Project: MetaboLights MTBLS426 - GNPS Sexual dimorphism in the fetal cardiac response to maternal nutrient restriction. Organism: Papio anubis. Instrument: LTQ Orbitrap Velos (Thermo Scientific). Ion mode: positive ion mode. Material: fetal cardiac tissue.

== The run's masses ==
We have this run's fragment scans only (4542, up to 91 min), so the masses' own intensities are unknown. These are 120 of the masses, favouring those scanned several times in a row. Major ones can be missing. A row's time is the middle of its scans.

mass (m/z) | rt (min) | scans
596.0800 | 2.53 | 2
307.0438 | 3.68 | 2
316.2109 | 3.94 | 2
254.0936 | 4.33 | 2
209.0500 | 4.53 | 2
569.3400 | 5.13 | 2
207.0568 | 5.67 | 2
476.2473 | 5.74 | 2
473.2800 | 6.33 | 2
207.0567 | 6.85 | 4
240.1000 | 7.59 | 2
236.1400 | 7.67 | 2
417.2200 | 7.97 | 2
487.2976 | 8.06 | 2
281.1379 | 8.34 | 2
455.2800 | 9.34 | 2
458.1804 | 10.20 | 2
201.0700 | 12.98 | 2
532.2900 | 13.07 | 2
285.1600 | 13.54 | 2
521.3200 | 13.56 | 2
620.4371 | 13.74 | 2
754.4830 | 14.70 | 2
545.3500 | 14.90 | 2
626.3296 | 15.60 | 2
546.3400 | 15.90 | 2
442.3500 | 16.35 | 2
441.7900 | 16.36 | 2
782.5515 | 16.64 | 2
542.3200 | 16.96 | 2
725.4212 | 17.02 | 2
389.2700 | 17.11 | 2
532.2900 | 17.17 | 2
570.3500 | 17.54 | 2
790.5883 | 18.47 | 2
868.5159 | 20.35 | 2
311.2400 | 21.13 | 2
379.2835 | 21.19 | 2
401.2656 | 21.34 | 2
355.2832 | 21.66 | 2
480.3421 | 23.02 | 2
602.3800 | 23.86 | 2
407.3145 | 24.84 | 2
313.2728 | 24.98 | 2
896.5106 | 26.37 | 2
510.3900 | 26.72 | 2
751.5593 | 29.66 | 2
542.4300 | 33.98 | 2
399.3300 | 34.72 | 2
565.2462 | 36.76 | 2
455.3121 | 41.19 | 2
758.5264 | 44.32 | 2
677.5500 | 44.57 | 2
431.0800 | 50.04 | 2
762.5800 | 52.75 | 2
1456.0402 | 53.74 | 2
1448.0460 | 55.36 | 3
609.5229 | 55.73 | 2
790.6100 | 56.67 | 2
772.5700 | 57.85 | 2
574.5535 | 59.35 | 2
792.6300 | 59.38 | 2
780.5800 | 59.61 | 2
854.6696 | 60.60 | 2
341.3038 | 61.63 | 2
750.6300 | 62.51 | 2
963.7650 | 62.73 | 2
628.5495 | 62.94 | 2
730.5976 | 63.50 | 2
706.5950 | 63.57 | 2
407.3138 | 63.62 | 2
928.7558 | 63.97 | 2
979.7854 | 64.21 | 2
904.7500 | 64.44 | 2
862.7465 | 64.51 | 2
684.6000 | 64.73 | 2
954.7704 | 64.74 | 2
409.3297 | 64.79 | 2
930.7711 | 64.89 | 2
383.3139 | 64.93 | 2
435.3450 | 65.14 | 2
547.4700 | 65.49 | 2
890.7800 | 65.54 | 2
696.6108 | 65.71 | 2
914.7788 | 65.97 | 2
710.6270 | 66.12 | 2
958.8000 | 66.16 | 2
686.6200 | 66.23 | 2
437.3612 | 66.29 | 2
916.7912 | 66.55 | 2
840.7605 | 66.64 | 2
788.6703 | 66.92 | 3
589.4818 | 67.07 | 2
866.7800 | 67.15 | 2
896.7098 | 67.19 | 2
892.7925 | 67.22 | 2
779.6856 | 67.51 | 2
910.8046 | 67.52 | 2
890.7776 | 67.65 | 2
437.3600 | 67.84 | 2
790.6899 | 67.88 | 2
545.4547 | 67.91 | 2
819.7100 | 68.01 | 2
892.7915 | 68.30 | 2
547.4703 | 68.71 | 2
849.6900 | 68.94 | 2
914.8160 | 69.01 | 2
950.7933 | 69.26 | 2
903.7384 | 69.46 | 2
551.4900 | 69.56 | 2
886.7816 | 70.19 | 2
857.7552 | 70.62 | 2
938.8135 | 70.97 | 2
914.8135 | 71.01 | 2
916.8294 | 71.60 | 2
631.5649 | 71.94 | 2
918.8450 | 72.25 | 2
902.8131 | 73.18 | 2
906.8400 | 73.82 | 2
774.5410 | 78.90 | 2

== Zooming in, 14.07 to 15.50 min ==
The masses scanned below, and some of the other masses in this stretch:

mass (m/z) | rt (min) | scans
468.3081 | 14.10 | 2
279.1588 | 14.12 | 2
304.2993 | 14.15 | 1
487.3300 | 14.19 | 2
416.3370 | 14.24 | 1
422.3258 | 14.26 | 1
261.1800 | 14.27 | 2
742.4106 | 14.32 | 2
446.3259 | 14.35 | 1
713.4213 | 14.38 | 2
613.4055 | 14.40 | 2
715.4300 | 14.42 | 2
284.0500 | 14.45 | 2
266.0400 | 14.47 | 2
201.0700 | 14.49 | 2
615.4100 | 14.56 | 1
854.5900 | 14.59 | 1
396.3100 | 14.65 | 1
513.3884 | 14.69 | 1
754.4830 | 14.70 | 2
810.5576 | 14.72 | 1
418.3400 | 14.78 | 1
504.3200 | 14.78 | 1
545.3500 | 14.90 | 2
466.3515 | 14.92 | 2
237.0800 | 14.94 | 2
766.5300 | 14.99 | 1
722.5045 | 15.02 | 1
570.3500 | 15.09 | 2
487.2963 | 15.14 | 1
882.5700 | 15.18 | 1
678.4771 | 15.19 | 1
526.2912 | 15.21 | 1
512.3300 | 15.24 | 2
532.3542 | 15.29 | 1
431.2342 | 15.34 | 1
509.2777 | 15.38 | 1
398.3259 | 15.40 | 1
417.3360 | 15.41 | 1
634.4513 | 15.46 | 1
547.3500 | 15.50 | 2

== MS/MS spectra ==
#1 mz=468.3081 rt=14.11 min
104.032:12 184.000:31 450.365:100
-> Composition C22H47NO7P+; not identified further. A better scan would help confirm this. Much of the strong signal is not assigned to this ion.

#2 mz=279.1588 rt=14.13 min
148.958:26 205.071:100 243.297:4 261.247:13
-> Composition C16H23O4+; not identified further. A better scan would help confirm this. Much of the strong signal is not assigned to this ion.

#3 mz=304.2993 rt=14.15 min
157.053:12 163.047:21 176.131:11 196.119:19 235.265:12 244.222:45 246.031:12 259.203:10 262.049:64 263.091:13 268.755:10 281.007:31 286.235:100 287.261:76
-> Tentative composition C21H38N+. Much of the strong signal is not assigned to this ion.

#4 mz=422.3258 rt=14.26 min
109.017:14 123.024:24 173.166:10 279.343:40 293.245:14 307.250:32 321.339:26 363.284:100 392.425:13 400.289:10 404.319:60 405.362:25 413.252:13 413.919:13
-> Composition C25H44NO4+; not identified further. A better scan would help confirm this.

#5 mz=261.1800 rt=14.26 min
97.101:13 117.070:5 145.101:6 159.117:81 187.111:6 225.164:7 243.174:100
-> By mass alone: 97.101 C7H13+. No confident formula. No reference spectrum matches.

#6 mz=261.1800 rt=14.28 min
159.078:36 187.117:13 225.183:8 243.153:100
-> Tentative composition C12H25N2O4+. Much of the strong signal is not assigned to this ion.

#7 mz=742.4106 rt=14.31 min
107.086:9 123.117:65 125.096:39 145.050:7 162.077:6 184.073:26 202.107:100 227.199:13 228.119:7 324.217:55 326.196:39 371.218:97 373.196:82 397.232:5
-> By mass alone: 123.117 C9H15+, 107.086 C8H11+. No confident formula. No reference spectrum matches.

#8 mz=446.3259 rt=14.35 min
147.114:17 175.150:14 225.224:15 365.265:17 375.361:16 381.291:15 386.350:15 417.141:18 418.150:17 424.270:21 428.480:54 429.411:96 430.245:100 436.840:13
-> Tentative composition C27H44NO4+. Much of the strong signal is not assigned to this ion.

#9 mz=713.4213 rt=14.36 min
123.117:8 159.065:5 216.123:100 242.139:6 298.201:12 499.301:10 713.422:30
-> Tentative composition C36H61N2O12+.
Fragment ions: 123.117: C9H15+ | 159.065: C7H11O4+ | 216.123: C10H18NO4+ | 242.139: C12H20NO4+ | 298.201: C16H28NO4+ | 499.301: C25H43N2O8+ | 713.422: precursor

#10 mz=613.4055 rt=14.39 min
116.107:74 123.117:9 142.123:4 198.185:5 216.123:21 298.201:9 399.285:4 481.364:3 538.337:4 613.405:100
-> Likely formula C32H56N2O9 ([M+H]+, ion C32H57N2O9+).
Fragment ions: 116.107: C6H14NO+ | 123.117: C9H15+ | 142.123: C8H16NO+ | 198.185: C12H24NO+ | 216.123: C10H18NO4+ | 298.201: C16H28NO4+ | 399.285: C21H39N2O5+ | 481.364: C27H49N2O5+ | 538.337: C29H48NO8+ loss of C3H9NO | 613.405: precursor

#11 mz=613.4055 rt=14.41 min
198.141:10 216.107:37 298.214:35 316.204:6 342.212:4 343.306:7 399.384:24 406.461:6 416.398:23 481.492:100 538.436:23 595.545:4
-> Tentative composition C32H57N2O9+. A better scan would help confirm this. Much of the strong signal is not assigned to this ion.

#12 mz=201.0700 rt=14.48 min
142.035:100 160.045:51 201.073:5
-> Probably not a sample metabolite as such: magnesium adduct ion, MgC6H13N2O4+.

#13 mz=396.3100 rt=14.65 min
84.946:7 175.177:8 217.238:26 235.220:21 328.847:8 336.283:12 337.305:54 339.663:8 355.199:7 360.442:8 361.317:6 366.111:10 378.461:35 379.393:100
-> Tentative composition C23H42NO4+. Much of the strong signal is not assigned to this ion.

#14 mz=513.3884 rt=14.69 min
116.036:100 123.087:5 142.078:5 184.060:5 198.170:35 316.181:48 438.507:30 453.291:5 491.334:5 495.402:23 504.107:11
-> Composition C28H53N2O6+; not identified further. A better scan would help confirm this. Much of the strong signal is not assigned to this ion.

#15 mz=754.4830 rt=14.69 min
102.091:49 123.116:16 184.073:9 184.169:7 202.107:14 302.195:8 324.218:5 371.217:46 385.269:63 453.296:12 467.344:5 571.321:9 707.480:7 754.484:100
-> By mass alone: 123.116 C9H15+. Tentative formulas, best first: C37H73NO12P+, score 0.23. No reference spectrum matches.

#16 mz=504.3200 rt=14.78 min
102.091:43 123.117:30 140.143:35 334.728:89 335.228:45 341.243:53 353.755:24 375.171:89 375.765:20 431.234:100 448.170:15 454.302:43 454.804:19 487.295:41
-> Mass differences fit NH3 to 487.295. By mass alone: 140.143 C9H18N+, 123.117 C9H15+. No confident formula. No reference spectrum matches.

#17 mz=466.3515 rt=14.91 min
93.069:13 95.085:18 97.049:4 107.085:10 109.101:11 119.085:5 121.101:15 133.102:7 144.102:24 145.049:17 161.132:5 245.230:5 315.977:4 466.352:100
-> Tentatively the lipid CAR 20:3;O (C27H47NO5, [M+H]+).
Fragment ions: 93.069: C7H9+ | 95.085: C7H11+ | 107.085: C8H11+ | 109.101: C8H13+ | 119.085: C9H11+ | 121.101: C9H13+ | 133.102: C10H13+ | 144.102: C7H14NO2+ | 145.049: C6H9O4+ | 161.132: C12H17+ | 466.352: precursor

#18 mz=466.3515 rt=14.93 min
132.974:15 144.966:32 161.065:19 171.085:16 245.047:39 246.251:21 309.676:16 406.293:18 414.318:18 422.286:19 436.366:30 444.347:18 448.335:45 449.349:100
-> Tentative composition C27H48NO5+.

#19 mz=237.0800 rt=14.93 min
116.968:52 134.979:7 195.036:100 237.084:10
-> Likely inorganic or metal-containing ion.

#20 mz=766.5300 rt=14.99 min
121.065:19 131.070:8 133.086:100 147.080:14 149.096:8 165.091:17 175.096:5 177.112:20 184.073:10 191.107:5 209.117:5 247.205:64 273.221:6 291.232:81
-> [M+NH4]+ of C39H72O13; a weak lead is CCCCCCCCCc1ccc(OCCOCCOCCOCCOCCOCCOCCOCCOCCOCCOCCOCCO)cc1 or something close to it. Likely class: Phenol ethers.
Fragment ions: 121.065: C8H9O+ | 131.070: C6H11O3+ | 133.086: C6H13O3+ | 147.080: C10H11O+ | 149.096: C10H13O+ | 165.091: C10H13O2+ | 175.096: C8H15O4+ | 177.112: C8H17O4+ | 191.107: C12H15O2+ | 209.117: C12H17O3+ | 247.205: C17H27O+ | 273.221: C19H29O+ | 291.232: C19H31O2+
Candidates for C39H72O13 [M+NH4]+, with the chance of each: CCCCCCCCCc1ccc(OCCOCCOCCOCCOCCOCCOCCOCCOCCOCCOCCOCCO)cc1, p=0.36 | CCC(C)CCC(CC)c1ccc(OCCOCCOCCOCCOCCOCCOCCOCCOCCOCCOCCOCCO)cc1, p=0.04 | CCCCCCC(C)(C)c1ccc(OCCOCCOCCOCCOCCOCCOCCOCCOCCOCCOCCOCCO)cc1, p=0.03 | other, p=0.57

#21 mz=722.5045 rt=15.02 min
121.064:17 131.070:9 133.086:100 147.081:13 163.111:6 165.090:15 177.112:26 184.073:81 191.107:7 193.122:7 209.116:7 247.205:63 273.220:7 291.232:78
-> By mass alone: 133.086 C6H13O3+, 131.070 C6H11O3+. No confident formula. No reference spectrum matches.

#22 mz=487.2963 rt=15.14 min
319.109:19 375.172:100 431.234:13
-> Likely formula C29H43O4P ([M+H]+, ion C29H44O4P+).
Fragment ions: 319.109: C17H20O4P+ | 375.172: C21H28O4P+ | 431.234: C25H36O4P+ loss of C4H8
Candidates for C29H43O4P [M+H]+, with the chance of each: CC(C)(C)c1cc2c(c(C(C)(C)C)c1)OP(=O)(O)Oc1c(cc(C(C)(C)C)cc1C(C)(C)C)C2, p=0.33 | CC(C)(C)c1ccc2c(C(C)(C)C)c1Cc1c(C(C)(C)C)ccc(c1C(C)(C)C)OP(=O)(O)O2, p=0.04 | COP1(=O)Oc2c(cc(C(C)(C)C)cc2C(C)(C)C)-c2cc(C(C)(C)C)cc(C(C)(C)C)c2O1, p=0.04 | CC(C)(C)c1cc2c(c(C(C)(C)C)c1)Cc1c(cc(C(C)(C)C)cc1C(C)(C)C)OP(=O)(O)O2, p=0.04 | other, p=0.55

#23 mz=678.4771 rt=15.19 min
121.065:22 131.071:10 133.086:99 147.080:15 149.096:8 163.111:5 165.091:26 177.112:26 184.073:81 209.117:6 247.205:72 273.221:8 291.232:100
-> By mass alone: 131.071 C6H11O3+, 121.065 C8H9O+. No confident formula. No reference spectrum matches.

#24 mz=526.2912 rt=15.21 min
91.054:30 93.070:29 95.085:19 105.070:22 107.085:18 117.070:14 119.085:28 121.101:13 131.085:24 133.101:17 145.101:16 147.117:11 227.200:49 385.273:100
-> LPE 22:6, C27H44NO7P, [M+H]+; lysophosphatidylethanolamine by its class-specific fragments.
Fragment ions: 91.054: C7H7+ | 93.070: C7H9+ | 95.085: C7H11+ | 105.070: C8H9+ | 107.085: C8H11+ | 117.070: C9H9+ | 119.085: C9H11+ | 121.101: C9H13+ | 131.085: C10H11+ | 133.101: C10H13+ | 145.101: C11H13+ | 147.117: C11H15+ | 227.200: C14H27O2+ | 385.273: C25H37O3+

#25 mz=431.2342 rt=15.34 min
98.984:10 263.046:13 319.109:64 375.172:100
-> Mass differences fit C4H8 to 375.172. Tentative formulas, best first: C25H36O4P+, score 0.14. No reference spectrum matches.

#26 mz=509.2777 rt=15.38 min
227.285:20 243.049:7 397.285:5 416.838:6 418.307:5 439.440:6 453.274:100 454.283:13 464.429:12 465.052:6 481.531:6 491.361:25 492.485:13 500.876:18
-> Tentative composition C29H43NaO4P+. Another ion of the same compound would help confirm this. Much of the strong signal is not assigned to this ion.

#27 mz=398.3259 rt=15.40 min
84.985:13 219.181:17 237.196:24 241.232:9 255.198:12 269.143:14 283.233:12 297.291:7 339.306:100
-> Tentative composition C23H44NO4+. A better scan would help confirm this. Much of the strong signal is not assigned to this ion.

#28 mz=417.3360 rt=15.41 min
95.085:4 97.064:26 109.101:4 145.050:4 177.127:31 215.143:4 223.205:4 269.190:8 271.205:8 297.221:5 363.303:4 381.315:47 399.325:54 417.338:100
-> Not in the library, but it fragments like 7-alpha-hydroxy-4-cholesten-3-one (CC(C)CCCC(C)C1CCC2C3C(O)CC4=CC(=O)CCC4(C)C3CCC12C) offset by +15.9949 = +O. Ion C27H45O3+, neutral C27H44O3. The link is tentative.
Fragment ions: 95.085: C7H11+ | 97.064: C6H9O+ | 109.101: C8H13+ | 177.127: C12H17O+ | 223.205: C15H27O+ | 271.205: C19H27O+ | 381.315: C27H41O+ loss of 2 H2O | 399.325: C27H43O2+ loss of H2O | 417.338: precursor

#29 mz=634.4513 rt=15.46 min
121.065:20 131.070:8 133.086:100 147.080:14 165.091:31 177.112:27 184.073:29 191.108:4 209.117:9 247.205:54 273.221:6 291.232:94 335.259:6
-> Tentatively Nonoxynol-9, CCCCCCCCCc1ccc(OCCOCCOCCOCCOCCOCCOCCOCCOCCO)cc1 (C33H60O10, [M+NH4]+). Likely class: Phenol ethers.
Fragment ions: 121.065: C8H9O+ | 131.070: C6H11O3+ | 133.086: C6H13O3+ | 147.080: C10H11O+ | 165.091: C10H13O2+ | 177.112: C8H17O4+ | 209.117: C12H17O3+ | 247.205: C17H27O+ | 273.221: C19H29O+ | 291.232: C19H31O2+
Candidates for C33H60O10 [M+NH4]+, with the chance of each: Nonoxynol-9, CCCCCCCCCc1ccc(OCCOCCOCCOCCOCCOCCOCCOCCOCCO)cc1, p=0.66 | CCC(C)CC(C)(CC)c1ccc(OCCOCCOCCOCCOCCOCCOCCOCCOCCO)cc1, p=0.06 | CCC(C)CCC(CC)c1ccc(OCCOCCOCCOCCOCCOCCOCCOCCOCCO)cc1, p=0.05 | CCCCCCC(C)(C)c1ccc(OCCOCCOCCOCCOCCOCCOCCOCCOCCO)cc1, p=0.04 | other, p=0.19

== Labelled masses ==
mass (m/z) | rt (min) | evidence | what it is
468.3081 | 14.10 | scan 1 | probably C22H47NO7P+ (the spectrum may be mixed)
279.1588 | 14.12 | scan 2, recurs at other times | probably C16H23O4+ (the spectrum may be mixed) (perhaps background, or a peak's tail)
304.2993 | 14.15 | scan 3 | tentatively C21H38N+ (the spectrum may be mixed)
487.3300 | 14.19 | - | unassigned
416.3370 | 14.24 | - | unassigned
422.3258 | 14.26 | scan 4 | probably C25H44NO4+
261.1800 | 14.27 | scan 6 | tentatively C12H25N2O4+ (the spectrum may be mixed)
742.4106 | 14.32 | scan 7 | unassigned
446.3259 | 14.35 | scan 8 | tentatively C27H44NO4+ (the spectrum may be mixed)
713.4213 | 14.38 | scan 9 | tentatively C36H61N2O12+
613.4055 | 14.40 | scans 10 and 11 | probably C32H56N2O9 [M+H]+
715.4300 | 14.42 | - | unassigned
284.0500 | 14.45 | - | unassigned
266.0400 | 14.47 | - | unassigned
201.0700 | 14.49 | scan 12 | probably a magnesium adduct ion
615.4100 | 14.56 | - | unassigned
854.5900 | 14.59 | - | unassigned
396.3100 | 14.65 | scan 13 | tentatively C23H42NO4+ (the spectrum may be mixed)
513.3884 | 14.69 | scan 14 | probably C28H53N2O6+ (the spectrum may be mixed)
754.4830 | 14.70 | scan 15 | unassigned
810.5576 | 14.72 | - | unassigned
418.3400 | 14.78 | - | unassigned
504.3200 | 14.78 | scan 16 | unassigned
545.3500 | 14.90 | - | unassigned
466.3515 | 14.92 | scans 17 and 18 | tentatively CAR 20:3;O, C27H47NO5 [M+H]+
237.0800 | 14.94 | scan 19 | probably an inorganic or metal-containing ion
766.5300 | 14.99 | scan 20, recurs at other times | tentatively CCCCCCCCCc1ccc(OCCOCCOCCOCCOCCOCCOCCOCCOCCOCCOCCOCCO)cc1 or an isomer, C39H72O13 [M+NH4]+, usually a lab contaminant (perhaps background, or a peak's tail)
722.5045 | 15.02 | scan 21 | unassigned
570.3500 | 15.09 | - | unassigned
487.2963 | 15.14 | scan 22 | probably C29H43O4P [M+H]+
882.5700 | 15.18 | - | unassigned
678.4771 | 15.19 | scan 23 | unassigned
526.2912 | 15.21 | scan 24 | LPE 22:6, C27H44NO7P [M+H]+
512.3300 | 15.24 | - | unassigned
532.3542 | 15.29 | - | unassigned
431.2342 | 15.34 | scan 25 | unassigned
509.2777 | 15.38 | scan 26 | tentatively C29H43NaO4P+ (the spectrum may be mixed)
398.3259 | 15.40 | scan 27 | tentatively C23H44NO4+ (the spectrum may be mixed)
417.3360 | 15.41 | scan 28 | C27H45O3+
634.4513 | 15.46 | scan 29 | tentatively Nonoxynol-9, C33H60O10 [M+NH4]+, usually a lab contaminant
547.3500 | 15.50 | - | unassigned